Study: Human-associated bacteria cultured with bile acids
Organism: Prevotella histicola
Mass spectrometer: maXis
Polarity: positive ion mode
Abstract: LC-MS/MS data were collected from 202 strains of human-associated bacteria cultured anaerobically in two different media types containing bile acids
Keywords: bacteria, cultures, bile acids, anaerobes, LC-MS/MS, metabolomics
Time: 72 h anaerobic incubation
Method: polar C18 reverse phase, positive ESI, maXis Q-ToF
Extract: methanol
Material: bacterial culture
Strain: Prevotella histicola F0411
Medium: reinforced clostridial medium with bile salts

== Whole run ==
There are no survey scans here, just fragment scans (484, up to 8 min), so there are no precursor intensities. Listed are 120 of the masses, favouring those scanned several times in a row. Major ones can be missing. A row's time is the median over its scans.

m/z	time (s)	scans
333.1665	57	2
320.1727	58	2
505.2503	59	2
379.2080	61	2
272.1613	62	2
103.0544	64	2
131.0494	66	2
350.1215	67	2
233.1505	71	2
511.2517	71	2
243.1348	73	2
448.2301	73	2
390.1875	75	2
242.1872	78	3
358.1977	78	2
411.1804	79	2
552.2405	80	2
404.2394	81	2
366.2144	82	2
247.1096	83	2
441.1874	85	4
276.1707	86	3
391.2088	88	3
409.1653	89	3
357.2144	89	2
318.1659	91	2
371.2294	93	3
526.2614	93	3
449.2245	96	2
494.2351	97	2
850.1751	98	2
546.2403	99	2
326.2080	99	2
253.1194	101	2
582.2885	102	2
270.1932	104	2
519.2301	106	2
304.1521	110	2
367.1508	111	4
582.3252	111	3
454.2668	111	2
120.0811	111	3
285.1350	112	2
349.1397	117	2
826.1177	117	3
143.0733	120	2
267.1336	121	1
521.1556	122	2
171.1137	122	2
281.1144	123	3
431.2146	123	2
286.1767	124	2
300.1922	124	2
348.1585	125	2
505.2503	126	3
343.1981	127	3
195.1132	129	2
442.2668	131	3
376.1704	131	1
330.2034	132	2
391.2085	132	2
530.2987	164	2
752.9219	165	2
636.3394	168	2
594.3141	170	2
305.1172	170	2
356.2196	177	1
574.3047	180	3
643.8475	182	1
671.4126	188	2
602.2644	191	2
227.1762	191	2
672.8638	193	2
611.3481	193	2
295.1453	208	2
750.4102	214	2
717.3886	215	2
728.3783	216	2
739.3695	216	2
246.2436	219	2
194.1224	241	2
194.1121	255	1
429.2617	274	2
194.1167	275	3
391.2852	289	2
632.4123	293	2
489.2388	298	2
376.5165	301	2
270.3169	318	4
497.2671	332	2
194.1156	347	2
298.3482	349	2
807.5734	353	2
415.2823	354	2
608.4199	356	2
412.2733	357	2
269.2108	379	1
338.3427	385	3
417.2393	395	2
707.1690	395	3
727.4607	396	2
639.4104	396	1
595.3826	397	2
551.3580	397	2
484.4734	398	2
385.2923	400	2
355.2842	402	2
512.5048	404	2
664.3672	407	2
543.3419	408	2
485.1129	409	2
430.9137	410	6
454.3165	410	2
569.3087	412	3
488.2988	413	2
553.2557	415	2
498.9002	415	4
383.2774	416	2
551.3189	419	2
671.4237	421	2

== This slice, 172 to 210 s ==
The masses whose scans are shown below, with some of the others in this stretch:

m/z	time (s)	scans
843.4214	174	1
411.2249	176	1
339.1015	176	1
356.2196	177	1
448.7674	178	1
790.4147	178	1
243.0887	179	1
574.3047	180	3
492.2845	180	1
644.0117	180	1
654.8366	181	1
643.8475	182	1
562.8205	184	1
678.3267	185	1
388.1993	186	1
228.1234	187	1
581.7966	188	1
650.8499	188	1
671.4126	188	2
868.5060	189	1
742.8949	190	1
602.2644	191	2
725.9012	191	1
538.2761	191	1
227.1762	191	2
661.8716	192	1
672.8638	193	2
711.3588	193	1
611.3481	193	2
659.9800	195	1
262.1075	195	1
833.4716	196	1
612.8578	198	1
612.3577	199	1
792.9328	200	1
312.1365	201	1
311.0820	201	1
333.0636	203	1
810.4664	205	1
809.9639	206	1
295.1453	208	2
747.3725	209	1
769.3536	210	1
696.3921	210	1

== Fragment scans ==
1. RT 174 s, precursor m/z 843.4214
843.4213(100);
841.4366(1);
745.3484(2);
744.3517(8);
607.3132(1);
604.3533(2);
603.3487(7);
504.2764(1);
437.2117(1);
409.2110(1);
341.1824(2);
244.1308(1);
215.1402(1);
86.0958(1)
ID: C38H60N8NaO12+; most likely C38H60N8O12 as [M+Na]+. No structure assigned. Another ion of the same compound would help confirm this.
Assigned peaks: 843.4213 precursor | 86.0958 C5H12N+

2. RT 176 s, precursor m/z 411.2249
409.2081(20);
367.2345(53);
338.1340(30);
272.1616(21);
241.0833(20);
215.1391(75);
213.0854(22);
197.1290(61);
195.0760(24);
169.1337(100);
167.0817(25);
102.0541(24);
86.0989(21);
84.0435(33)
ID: Best ion formula, uncertain: C19H31N4O6+. This scan alone may not settle the call.
Assigned peaks: 367.2345 C18H31N4O4+ | 338.1340 C15H20N3O6+ | 241.0833 C10H13N2O5+ | 215.1391 C10H19N2O3+ | 197.1290 C10H17N2O2+ | 195.0760 C9H11N2O3+ | 169.1337 C9H17N2O+ | 167.0817 C8H11N2O2+ | 102.0541 C4H8NO2+ | 84.0435 C4H6NO+

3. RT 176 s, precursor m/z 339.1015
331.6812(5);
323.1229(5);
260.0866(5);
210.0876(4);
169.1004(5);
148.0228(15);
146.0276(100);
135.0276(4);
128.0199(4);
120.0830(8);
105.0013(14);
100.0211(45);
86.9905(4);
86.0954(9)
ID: C15H19N2O5S+; most likely C15H18N2O5S as [M+H]+. No structure assigned.
Assigned peaks: 169.1004 C13H13+ | 146.0276 C5H8NO2S+ | 105.0013 C3H5O2S+ | 100.0211 C4H6NS+ | 86.9905 C3H3OS+ | 86.0954 C5H12N+

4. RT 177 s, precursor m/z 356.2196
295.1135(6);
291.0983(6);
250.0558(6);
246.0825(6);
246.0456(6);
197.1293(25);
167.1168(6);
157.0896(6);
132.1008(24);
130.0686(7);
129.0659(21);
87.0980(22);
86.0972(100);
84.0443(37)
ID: Best ion formula, uncertain: C17H30N3O5+. This scan alone may not settle the call.
Assigned peaks: 197.1293 C10H17N2O2+ | 129.0659 C5H9N2O2+ | 86.0972 C5H12N+ | 84.0443 C4H6NO+

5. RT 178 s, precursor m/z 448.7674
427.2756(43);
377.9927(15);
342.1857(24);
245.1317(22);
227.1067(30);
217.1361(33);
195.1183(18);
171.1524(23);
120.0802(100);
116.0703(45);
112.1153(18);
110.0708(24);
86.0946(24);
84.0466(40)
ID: Fragments with one fitting formula: 120.0802 C8H10N+, 116.0703 C5H10NO2+, 110.0708 C5H8N3+. Possible markers: 120.0802 (phenylalanine immonium), 110.0708 (histidine immonium).

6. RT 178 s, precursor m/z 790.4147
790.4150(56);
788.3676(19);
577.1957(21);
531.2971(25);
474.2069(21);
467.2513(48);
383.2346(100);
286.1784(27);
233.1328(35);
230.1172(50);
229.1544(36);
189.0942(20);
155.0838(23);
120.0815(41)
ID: [M+H]+ of C41H55N7O9; a weak lead is CCC(C)C(NC(=O)C1CCCN1C(=O)CNC(=O)C1CCCN1C(=O)C(Cc1ccccc1)NC(=O)C1CCCN1C(=O)C(N)Cc1ccc(O)cc1)C(=O)O or something close to it.
Assigned peaks: 790.4150 precursor | 577.1957 C29H29N4O9+ | 233.1328 C18H17+ | 230.1172 C14H16NO2+ | 229.1544 C11H21N2O3+ | 120.0815 C8H10N+

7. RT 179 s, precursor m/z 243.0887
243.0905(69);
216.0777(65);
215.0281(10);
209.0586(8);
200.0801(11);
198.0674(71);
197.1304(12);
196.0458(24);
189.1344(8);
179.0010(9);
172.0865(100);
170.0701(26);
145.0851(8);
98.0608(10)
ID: Precursor loses HCN to 216.0777, CH3NO to 198.0674. Fragments with one fitting formula: 172.0865 C10H10N3+, 98.0608 C5H8NO+.

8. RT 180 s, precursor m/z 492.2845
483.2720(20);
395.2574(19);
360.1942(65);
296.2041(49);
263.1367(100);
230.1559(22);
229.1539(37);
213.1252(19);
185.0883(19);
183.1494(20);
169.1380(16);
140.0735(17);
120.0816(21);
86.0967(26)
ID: Fragments with one fitting formula: 120.0816 C8H10N+, 86.0967 C5H12N+. Possible markers: 120.0816 (phenylalanine immonium), 86.0967 (leucine or isoleucine immonium).

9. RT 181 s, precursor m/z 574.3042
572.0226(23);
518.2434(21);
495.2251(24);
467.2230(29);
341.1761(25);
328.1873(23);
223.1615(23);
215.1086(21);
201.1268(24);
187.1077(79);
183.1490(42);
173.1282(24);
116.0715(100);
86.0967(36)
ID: Precursor loses C4H8 to 518.2434. Fragments with one fitting formula: 116.0715 C5H10NO2+, 86.0967 C5H12N+. Possible markers: 86.0967 (leucine or isoleucine immonium).

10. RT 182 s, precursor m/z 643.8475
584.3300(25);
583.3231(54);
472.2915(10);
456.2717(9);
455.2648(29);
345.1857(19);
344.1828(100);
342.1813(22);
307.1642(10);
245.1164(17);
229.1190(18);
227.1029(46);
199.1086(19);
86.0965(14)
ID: Fragments with one fitting formula: 86.0965 C5H12N+.

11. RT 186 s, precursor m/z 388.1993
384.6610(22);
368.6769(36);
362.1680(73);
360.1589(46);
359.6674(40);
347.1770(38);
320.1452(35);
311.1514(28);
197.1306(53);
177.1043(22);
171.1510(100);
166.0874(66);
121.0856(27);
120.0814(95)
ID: Fragments with one fitting formula: 120.0814 C8H10N+. Possible markers: 120.0814 (phenylalanine immonium).

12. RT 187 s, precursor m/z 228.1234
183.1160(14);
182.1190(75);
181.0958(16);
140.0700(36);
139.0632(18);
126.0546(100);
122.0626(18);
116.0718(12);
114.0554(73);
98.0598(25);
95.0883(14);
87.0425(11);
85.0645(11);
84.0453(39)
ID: C11H18NO4+; most likely C11H17NO4 as [M+H]+. No structure assigned. Class: Carboxylic acids and derivatives. This scan alone may not settle the call.
Possible structures for C11H17NO4 [M+H]+ (probability): 2-(2,6-dioxopiperidin-1-yl)-4-methylpentanoic acid, CC(C)CC(C(=O)O)N1C(=O)CCCC1=O (13%) | 2-(2,6-dioxopiperidin-1-yl)-3-methylpentanoic acid, CCC(C)C(C(=O)O)N1C(=O)CCCC1=O (12%) | 2-(2,6-dioxopiperidin-1-yl)hexanoic acid, CCCCC(C(=O)O)N1C(=O)CCCC1=O (7%) | something else (68%)
Assigned peaks: 140.0700 C7H10NO2+ | 139.0632 C7H9NO2+• | 126.0546 C6H8NO2+ | 114.0554 C5H8NO2+ | 98.0598 C5H8NO+ | 85.0645 C5H9O+ | 84.0453 C4H6NO+

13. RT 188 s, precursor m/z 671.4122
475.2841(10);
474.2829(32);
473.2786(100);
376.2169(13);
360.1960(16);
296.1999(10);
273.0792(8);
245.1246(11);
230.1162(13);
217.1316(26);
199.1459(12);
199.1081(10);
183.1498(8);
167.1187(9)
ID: Best ion formula, uncertain: C35H55N6O7+.
Possible structures for C35H54N6O7 [M+H]+ (probability): CC(C)CC(NC(=O)C(Cc1ccccc1)NC(=O)C1CCCN1C(=O)C1CCCN1C(=O)C(NC(=O)C(N)C(C)C)C(C)C)C(=O)O (19%) | something else (81%)
Assigned peaks: 473.2786 C25H37N4O5+ | 376.2169 C15H30N5O6+ | 360.1960 C24H26NO2+ | 296.1999 C20H26NO+ | 245.1246 C9H17N4O4+ | 199.1081 C9H15N2O3+ | 183.1498 C10H19N2O+ | 167.1187 C9H15N2O+

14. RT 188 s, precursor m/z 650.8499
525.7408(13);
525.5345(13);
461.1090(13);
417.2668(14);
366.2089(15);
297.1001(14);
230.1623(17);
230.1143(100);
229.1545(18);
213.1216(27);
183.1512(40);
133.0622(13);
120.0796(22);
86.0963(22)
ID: Fragments with one fitting formula: 86.0963 C5H12N+. Possible markers: 86.0963 (leucine or isoleucine immonium).

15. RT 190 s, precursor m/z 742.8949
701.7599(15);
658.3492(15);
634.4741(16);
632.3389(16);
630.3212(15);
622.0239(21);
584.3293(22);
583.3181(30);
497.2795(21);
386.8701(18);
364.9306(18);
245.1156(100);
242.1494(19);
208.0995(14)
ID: No confident match or formula.

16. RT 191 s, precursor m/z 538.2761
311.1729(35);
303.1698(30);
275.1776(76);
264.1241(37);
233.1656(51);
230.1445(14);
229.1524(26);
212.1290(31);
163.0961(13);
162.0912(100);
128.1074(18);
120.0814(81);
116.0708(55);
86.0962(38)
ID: C26H40N3O9+; most likely C26H39N3O9 as [M+H]+. No structure assigned. Class: Carboxylic acids and derivatives.
Possible structures for C26H39N3O9 [M+H]+ (probability): CC(C)CC(NC(=O)C(Cc1ccccc1)NCC(=O)C(O)C(O)C(O)CO)C(=O)N1CCCC1C(=O)O (in silico) (12%) | CC(C)CC(NC(=O)C(Cc1ccccc1)NC1OC(CO)C(O)C(O)C1O)C(=O)N1CCCC1C(=O)O (in silico) (3%) | something else (85%)
Assigned peaks: 311.1729 C16H25NO5+• | 303.1698 C17H23N2O3+ | 264.1241 C14H18NO4+ | 233.1656 C14H21N2O+ | 212.1290 C11H18NO3+ | 162.0912 C10H12NO+ | 128.1074 C7H14NO+ | 120.0814 C8H10N+ | 116.0708 C5H10NO2+ | 86.0962 C5H12N+

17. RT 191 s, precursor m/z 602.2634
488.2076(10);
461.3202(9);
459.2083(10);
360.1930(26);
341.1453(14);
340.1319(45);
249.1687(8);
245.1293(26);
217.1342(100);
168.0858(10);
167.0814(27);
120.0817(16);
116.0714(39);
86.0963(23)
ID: C29H40N5O7S+; most likely C29H39N5O7S as [M+H]+. No structure assigned. This scan alone may not settle the call.
Possible structures for C29H39N5O7S [M+H]+ (probability): CSCCC(NC(=O)C1CCC(=O)N1)C(=O)N1CCCC1C(=O)NC(Cc1ccccc1)C(=O)N1CCCC1C(=O)O (in silico) (18%) | something else (82%)
Assigned peaks: 488.2076 C26H34NO6S+ | 341.1453 C14H21N4O6+ | 340.1319 C15H22N3O4S+ | 249.1687 C12H25O5+ | 245.1293 C14H17N2O2+ | 217.1342 C13H17N2O+ | 167.0814 C8H11N2O2+ | 120.0817 C8H10N+ | 116.0714 C5H10NO2+ | 86.0963 C5H12N+

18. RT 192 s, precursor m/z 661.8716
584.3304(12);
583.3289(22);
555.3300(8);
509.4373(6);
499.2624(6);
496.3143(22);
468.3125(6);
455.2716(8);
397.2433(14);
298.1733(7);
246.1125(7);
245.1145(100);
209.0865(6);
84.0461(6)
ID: No annotation.

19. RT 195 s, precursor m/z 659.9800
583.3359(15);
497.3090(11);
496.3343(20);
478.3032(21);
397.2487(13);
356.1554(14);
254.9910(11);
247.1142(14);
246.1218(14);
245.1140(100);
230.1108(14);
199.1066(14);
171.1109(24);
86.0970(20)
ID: Fragments with one fitting formula: 86.0970 C5H12N+. Possible markers: 86.0970 (leucine or isoleucine immonium).

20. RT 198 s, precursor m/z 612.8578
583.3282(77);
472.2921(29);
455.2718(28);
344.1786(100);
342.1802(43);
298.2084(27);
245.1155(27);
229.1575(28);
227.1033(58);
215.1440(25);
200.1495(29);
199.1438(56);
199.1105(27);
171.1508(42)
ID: No annotation.

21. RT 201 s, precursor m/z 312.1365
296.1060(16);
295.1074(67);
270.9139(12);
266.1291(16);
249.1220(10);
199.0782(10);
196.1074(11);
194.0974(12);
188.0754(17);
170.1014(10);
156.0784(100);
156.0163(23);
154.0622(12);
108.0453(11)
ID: C17H18N3O3+; most likely C17H17N3O3 as [M+H]+. No structure assigned. This scan alone may not settle the call.
Assigned peaks: 295.1074 C17H15N2O3+ | 266.1291 C16H16N3O+ | 196.1074 C9H14N3O2+ | 194.0974 C14H12N+ | 154.0622 C8H10O3+• | 108.0453 C6H6NO+

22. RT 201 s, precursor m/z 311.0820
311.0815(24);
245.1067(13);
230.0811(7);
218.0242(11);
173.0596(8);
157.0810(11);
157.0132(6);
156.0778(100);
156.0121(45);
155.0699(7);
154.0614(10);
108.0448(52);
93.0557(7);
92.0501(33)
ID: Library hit: Sulfadimethoxine; C12H14N4O4S; [M+H]+; COc1cc(NS(=O)(=O)c2ccc(N)cc2)nc(OC)n1. Could also be Sulfadoxine (COc1ncnc(NS(=O)(=O)c2ccc(N)cc2)c1OC). Class: Benzenoids / Benzene and substituted derivatives.
Assigned peaks: 311.0815 precursor | 218.0242 C6H8N3O4S+ | 156.0121 C6H6NO2S+ | 155.0699 C8H11O3+ | 154.0614 C6H8N3O2+ | 108.0448 C6H6NO+ | 92.0501 C6H6N+

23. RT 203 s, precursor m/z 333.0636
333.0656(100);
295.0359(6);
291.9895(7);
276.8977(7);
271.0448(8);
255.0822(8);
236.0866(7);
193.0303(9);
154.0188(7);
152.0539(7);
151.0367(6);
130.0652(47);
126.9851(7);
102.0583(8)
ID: Appears at about the same time as scan 22, and the two masses fit one molecule, C12H14N4O4S, as [M+H]+ there and [M+Na]+ here. Without that clue: Fragments with one fitting formula: 130.0652 C9H8N+. Possible markers: 130.0652 (indole methylene).

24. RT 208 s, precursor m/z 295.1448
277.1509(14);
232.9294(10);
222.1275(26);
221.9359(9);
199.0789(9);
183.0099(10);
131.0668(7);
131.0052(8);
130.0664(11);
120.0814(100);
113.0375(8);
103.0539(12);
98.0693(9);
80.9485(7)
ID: C18H19N2O2+; most likely C18H18N2O2 as [M+H]+. No structure assigned.
Assigned peaks: 222.1275 C16H16N+ | 120.0814 C8H10N+ | 103.0539 C8H7+

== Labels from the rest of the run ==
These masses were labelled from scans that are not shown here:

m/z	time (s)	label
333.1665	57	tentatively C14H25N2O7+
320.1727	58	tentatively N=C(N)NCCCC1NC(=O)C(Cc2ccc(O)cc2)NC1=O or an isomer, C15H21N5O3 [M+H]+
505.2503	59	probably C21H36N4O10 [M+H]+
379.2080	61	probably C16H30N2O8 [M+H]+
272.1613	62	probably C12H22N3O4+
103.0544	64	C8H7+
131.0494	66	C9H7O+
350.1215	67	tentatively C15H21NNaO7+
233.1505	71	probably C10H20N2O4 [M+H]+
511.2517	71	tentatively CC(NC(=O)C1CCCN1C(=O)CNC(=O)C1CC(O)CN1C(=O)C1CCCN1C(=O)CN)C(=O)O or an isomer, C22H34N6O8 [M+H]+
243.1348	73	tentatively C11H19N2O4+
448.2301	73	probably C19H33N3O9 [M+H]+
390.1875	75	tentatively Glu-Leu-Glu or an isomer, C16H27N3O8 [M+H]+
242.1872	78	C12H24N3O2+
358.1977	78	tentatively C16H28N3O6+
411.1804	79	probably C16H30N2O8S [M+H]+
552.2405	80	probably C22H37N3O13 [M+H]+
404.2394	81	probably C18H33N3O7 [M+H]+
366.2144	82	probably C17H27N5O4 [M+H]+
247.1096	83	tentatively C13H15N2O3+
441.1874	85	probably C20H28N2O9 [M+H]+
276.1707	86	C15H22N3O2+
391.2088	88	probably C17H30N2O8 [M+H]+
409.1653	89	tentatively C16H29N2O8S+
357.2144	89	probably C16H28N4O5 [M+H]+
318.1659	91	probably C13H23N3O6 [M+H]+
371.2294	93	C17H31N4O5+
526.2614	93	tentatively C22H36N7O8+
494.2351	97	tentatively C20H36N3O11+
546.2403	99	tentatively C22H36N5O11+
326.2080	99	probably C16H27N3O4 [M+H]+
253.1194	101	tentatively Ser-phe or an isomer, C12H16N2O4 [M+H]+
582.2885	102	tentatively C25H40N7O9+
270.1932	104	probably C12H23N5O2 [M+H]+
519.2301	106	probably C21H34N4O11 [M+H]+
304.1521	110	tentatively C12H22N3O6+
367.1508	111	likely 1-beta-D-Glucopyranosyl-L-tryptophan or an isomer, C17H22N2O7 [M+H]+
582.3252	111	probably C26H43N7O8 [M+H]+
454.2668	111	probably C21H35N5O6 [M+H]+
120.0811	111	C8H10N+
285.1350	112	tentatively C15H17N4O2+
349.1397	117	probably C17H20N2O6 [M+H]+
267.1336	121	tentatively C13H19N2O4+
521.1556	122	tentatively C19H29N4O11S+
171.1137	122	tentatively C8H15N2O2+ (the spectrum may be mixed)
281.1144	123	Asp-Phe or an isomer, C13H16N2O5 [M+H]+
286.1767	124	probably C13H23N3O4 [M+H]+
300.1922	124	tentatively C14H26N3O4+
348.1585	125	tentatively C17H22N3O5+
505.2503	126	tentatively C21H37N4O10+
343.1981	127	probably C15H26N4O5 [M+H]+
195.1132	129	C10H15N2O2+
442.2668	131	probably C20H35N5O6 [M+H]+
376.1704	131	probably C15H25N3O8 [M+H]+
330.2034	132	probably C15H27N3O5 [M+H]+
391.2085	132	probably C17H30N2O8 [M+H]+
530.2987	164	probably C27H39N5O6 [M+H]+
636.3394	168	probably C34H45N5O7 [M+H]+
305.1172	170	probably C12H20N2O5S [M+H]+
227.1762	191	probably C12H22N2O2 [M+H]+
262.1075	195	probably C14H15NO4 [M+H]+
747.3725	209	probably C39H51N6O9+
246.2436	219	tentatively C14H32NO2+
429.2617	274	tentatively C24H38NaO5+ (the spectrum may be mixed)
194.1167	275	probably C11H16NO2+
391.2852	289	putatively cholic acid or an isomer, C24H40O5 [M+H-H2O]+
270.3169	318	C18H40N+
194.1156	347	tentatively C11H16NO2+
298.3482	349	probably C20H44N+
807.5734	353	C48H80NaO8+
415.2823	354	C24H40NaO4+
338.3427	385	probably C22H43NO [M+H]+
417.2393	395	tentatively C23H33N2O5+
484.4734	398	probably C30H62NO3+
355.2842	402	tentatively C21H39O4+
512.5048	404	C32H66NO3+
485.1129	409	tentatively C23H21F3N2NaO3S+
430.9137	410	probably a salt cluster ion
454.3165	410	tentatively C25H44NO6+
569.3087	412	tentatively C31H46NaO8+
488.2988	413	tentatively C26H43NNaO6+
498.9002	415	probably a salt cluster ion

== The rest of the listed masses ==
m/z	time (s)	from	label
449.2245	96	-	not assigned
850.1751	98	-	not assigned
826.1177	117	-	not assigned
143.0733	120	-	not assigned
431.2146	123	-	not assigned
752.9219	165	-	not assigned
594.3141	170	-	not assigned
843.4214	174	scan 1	probably C38H60N8O12 [M+Na]+
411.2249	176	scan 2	tentatively C19H31N4O6+
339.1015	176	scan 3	probably C15H18N2O5S [M+H]+
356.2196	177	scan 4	tentatively C17H30N3O5+
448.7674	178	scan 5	not assigned
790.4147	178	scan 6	tentatively CCC(C)C(NC(=O)C1CCCN1C(=O)CNC(=O)C1CCCN1C(=O)C(Cc1ccccc1)NC(=O)C1CCCN1C(=O)C(N)Cc1ccc(O)cc1)C(=O)O or an isomer, C41H55N7O9 [M+H]+
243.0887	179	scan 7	not assigned
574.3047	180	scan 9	not assigned
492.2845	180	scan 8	not assigned
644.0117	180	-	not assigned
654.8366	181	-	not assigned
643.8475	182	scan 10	not assigned
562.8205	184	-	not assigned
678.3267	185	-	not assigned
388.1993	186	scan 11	not assigned
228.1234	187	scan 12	probably C11H17NO4 [M+H]+
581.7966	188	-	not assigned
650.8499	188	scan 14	not assigned
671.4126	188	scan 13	tentatively C35H55N6O7+
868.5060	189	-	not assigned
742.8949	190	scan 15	not assigned
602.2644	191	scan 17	probably C29H39N5O7S [M+H]+
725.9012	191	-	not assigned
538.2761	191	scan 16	probably C26H39N3O9 [M+H]+
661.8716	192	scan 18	not assigned
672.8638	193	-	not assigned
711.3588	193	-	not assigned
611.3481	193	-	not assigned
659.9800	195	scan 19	not assigned
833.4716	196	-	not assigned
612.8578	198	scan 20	not assigned
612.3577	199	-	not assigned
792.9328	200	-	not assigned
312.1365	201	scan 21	probably C17H17N3O3 [M+H]+
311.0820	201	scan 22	putatively Sulfadimethoxine or an isomer, C12H14N4O4S [M+H]+, often an added standard
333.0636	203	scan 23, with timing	probably [M+Na]+ of the molecule that gives 311.0820 (putatively Sulfadimethoxine or an isomer), often an added standard
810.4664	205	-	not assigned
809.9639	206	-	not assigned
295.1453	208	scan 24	probably C18H18N2O2 [M+H]+
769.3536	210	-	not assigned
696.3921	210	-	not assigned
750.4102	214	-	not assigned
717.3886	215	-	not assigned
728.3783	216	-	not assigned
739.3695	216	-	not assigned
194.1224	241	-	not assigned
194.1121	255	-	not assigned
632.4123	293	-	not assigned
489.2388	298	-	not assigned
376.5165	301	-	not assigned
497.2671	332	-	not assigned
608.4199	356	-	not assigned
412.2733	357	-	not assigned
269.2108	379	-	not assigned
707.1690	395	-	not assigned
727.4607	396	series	probably an ethoxylated polymer, in a series with steps of C2H4O
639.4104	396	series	probably an ethoxylated polymer, in a series with steps of C2H4O
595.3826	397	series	probably an ethoxylated polymer, in a series with steps of C2H4O
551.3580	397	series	probably an ethoxylated polymer, in a series with steps of C2H4O
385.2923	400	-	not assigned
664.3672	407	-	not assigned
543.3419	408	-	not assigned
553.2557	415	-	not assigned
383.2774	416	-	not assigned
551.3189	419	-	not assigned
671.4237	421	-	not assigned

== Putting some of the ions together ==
- At 201 s, 2 masses probably come from one molecule, putatively Sulfadimethoxine or an isomer (C12H14N4O4S), often an added standard: 311.0820 [M+H]+ and 333.0636 [M+Na]+.